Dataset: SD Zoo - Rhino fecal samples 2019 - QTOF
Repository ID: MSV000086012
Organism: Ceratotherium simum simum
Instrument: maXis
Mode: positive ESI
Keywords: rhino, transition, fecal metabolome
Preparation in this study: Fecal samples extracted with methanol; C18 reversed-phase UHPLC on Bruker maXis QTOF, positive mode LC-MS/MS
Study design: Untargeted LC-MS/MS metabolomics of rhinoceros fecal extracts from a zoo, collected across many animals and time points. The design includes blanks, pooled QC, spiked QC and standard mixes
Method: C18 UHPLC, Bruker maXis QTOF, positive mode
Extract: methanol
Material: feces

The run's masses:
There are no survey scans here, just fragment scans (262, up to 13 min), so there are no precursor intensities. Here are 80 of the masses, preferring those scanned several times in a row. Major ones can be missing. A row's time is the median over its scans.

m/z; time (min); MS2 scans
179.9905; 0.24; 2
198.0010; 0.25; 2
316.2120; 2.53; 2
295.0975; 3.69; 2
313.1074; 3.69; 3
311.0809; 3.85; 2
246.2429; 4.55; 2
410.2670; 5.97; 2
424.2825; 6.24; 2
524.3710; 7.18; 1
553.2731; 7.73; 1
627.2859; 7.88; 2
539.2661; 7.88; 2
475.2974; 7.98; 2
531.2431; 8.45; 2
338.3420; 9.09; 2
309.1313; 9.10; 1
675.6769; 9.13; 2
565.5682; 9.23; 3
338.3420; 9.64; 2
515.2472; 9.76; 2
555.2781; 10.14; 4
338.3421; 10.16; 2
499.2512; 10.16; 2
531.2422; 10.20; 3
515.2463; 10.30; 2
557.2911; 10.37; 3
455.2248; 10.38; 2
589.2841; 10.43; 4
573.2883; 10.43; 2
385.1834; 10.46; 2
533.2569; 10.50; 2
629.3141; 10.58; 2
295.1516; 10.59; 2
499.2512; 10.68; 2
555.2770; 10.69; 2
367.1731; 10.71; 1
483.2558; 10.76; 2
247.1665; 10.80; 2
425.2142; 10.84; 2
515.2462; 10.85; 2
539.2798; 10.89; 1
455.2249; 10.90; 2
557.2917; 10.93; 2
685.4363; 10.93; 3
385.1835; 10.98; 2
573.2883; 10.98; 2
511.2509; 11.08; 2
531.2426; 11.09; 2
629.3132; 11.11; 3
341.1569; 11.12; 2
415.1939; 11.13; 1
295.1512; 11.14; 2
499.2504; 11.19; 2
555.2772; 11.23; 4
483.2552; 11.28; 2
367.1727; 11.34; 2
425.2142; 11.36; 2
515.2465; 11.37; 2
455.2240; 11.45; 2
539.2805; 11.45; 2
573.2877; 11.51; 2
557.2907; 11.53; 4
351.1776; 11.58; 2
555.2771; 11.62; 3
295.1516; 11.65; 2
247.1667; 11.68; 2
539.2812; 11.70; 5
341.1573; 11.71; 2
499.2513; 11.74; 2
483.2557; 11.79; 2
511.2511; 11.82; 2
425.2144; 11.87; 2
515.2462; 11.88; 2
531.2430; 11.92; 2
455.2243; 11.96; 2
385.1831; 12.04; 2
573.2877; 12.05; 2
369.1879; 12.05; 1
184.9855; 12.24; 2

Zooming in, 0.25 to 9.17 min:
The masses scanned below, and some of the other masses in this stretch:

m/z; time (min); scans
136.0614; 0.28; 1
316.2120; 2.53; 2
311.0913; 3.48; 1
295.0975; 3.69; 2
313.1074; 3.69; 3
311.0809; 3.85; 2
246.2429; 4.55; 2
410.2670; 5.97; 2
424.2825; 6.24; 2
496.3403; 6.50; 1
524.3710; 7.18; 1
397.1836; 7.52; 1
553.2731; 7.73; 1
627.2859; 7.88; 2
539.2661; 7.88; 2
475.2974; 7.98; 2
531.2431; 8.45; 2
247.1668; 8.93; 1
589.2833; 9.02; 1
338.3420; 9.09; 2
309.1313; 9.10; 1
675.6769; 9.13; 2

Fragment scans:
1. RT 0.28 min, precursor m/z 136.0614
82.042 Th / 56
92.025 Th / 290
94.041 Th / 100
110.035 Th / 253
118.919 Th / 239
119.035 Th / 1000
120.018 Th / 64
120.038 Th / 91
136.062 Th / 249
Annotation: The ion is C5H6N5+.
Peak formulas, by exact mass: 92.025 C4H2N3+ (CH4N2 lost); 94.041 C4H4N3+ (CH2N2 lost); 119.035 C5H3N4+ (NH3 lost); 136.062 C5H6N5+ precursor

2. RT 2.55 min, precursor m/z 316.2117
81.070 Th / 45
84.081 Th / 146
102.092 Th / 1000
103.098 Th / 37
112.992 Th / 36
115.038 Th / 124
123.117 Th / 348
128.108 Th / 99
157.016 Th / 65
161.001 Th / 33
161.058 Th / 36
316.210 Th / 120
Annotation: Ion C16H30NO5+, likely [M+H]+ of C16H29NO5; structure open.
Peak formulas, by exact mass: 81.070 C6H9+; 84.081 C5H10N+; 102.092 C5H12NO+; 115.038 C5H7O3+; 123.117 C9H15+; 128.108 C7H14NO+; 316.210 C16H30NO5+ precursor
Ranked candidates for C16H29NO5 [M+H]+: 0.11 COC(=O)CCC(=O)OCCN1C(C)(C)CC(O)CC1(C)C; 0.03 CC1(C)CC(OC(=O)CCCC(=O)O)CC(C)(C)N1CCO (in silico); 0.03 COC(=O)CCC(=O)OC1CC(C)(C)N(CCO)C(C)(C)C1 (in silico); 0.83 something else

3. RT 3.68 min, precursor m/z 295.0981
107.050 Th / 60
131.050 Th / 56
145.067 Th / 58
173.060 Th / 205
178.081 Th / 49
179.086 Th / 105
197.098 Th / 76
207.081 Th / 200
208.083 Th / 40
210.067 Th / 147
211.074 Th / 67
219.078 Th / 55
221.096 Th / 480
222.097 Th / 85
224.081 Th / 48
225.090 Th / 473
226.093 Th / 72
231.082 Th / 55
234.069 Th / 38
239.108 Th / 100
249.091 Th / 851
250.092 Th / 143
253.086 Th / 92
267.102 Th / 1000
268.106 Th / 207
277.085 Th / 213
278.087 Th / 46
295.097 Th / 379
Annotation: The ion is C18H15O4+.
Peak formulas, by exact mass: 107.050 C7H7O+; 131.050 C9H7O+; 173.060 C11H9O2+; 179.086 C14H11+; 197.098 C14H13O+ (C4H2O3 lost); 207.081 C15H11O+ (C3H4O3 lost); 211.074 C14H11O2+ (C4H4O2 lost); 221.096 C16H13O+ (C2H2O3 lost); 225.090 C15H13O2+ (C3H2O2 lost); 231.082 C17H11O+ (CH2O2 + H2O lost); 239.108 C16H15O2+ (C2O2 lost); 249.091 C17H13O2+ (CH2O2 lost); 253.086 C16H13O3+ (C2H2O lost); 267.102 C17H15O3+ (CO lost); 277.085 C18H13O3+ (H2O lost); 295.097 C18H15O4+ precursor

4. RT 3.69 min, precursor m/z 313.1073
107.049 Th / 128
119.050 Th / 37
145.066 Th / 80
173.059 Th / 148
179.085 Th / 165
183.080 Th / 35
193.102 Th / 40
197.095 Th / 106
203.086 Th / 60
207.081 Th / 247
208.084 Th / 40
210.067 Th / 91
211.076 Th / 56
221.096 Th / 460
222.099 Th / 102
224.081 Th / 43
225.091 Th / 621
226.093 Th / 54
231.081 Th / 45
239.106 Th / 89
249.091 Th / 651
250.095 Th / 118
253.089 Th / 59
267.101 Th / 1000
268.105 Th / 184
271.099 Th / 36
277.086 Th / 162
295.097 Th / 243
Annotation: The ion is C18H17O5+.
Peak formulas, by exact mass: 107.049 C7H7O+; 145.066 C10H9O+; 173.059 C11H9O2+; 197.095 C14H13O+; 203.086 C16H11+; 207.081 C15H11O+; 221.096 C16H13O+ (C2H4O4 lost); 225.091 C15H13O2+ (C3H4O3 lost); 231.081 C17H11O+; 239.106 C16H15O2+ (C2H2O3 lost); 249.091 C17H13O2+ (CH2O2 + H2O lost); 267.101 C17H15O3+ (CH2O2 lost); 277.086 C18H13O3+ (2 H2O lost); 295.097 C18H15O4+ (H2O lost)

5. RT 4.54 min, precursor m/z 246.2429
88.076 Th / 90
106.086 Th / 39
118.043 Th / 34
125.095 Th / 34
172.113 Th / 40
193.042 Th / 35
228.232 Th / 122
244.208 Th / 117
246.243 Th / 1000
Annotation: The ion is C14H32NO2+.
Peak formulas, by exact mass: 88.076 C4H10NO+; 106.086 C4H12NO2+; 125.095 C8H13O+; 228.232 C14H30NO+ (H2O lost); 246.243 C14H32NO2+ precursor

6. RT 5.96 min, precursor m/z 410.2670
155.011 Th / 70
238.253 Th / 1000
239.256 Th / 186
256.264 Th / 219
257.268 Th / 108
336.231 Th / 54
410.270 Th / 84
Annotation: Lipid LPE O-14:1 (C19H40NO6P, [M+H]+); chains and positions are not fixed.
Peak formulas, by exact mass: 155.011 C3H8O5P+; 238.253 C16H32N+; 256.264 C16H34NO+; 336.231 C16H35NO4P+ (C3H6O2 lost); 410.270 C19H41NO6P+ precursor

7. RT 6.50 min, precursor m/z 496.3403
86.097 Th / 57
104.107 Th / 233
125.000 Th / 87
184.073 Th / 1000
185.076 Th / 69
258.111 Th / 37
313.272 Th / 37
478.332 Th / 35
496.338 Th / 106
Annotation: [M+H]+ of LPC 16:0, C24H50NO7P (rule-based lipid annotation).
Peak formulas, by exact mass: 86.097 C5H12N+; 104.107 C5H14NO+; 125.000 C2H6O4P+; 184.073 C5H15NO4P+; 496.338 C24H51NO7P+ precursor

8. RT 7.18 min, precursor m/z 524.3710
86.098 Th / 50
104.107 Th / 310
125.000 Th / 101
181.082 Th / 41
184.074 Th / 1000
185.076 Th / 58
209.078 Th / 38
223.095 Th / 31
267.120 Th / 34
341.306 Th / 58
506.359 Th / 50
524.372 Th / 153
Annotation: Lipid: LPC 18:0 (C26H54NO7P, [M+H]+).
Peak formulas, by exact mass: 86.098 C5H12N+; 104.107 C5H14NO+; 125.000 C2H6O4P+; 184.074 C5H15NO4P+; 341.306 C21H41O3+; 506.359 C26H53NO6P+ (H2O lost); 524.372 C26H55NO7P+ precursor

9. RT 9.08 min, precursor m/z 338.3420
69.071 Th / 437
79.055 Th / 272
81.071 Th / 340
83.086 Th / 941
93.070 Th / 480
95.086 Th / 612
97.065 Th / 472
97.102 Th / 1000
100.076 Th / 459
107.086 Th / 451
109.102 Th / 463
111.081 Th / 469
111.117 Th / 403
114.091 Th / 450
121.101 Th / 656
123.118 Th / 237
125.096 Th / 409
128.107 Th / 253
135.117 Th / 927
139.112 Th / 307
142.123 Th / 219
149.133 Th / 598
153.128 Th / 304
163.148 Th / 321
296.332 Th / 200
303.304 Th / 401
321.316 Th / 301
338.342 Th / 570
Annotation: The ion is C22H44NO+. Likely class: Fatty Acyls.
Peak formulas, by exact mass: 69.071 C5H9+; 79.055 C6H7+; 81.071 C6H9+; 83.086 C6H11+; 93.070 C7H9+; 95.086 C7H11+; 97.065 C6H9O+; 97.102 C7H13+; 100.076 C5H10NO+; 107.086 C8H11+; 109.102 C8H13+; 111.081 C7H11O+; 111.117 C8H15+; 114.091 C6H12NO+; 121.101 C9H13+; 123.118 C9H15+; 125.096 C8H13O+; 128.107 C7H14NO+; 135.117 C10H15+; 139.112 C9H15O+; 142.123 C8H16NO+; 149.133 C11H17+; 153.128 C10H17O+; 163.148 C12H19+; 296.332 C20H42N+ (C2H2O lost); 303.304 C22H39+ (H2O + NH3 lost); 321.316 C22H41O+ (NH3 lost); 338.342 C22H44NO+ precursor

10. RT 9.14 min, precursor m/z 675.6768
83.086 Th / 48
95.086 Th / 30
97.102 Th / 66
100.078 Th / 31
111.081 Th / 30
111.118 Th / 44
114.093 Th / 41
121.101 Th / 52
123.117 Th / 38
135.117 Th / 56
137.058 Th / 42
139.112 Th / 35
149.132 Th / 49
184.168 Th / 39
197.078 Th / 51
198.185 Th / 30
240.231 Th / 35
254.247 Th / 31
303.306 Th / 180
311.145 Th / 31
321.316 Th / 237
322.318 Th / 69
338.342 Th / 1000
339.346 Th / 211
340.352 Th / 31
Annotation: The ion is C44H87N2O2+.
Peak formulas, by exact mass: 83.086 C6H11+; 97.102 C7H13+; 111.118 C8H15+; 114.093 C6H12NO+; 121.101 C9H13+; 135.117 C10H15+; 149.132 C11H17+; 303.306 C22H39+; 321.316 C22H41O+; 338.342 C22H44NO+

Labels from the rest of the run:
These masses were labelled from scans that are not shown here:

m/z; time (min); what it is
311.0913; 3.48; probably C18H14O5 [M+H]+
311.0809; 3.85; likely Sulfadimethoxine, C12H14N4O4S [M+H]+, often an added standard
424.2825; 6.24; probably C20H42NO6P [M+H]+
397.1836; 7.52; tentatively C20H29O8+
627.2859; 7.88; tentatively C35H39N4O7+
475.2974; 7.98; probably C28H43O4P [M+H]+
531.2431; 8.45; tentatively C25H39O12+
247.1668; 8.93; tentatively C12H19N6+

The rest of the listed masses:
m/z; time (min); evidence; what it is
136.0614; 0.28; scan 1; C5H6N5+
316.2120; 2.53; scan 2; probably C16H29NO5 [M+H]+
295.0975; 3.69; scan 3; C18H15O4+
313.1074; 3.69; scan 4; C18H17O5+
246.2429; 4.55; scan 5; C14H32NO2+
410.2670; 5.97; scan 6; LPE O-14:1, C19H40NO6P [M+H]+
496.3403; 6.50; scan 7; LPC 16:0, C24H50NO7P [M+H]+
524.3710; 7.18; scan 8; LPC 18:0, C26H54NO7P [M+H]+
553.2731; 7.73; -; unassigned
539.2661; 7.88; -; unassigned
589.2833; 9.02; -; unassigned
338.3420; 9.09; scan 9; C22H44NO+
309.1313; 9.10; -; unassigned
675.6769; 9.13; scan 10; C44H87N2O2+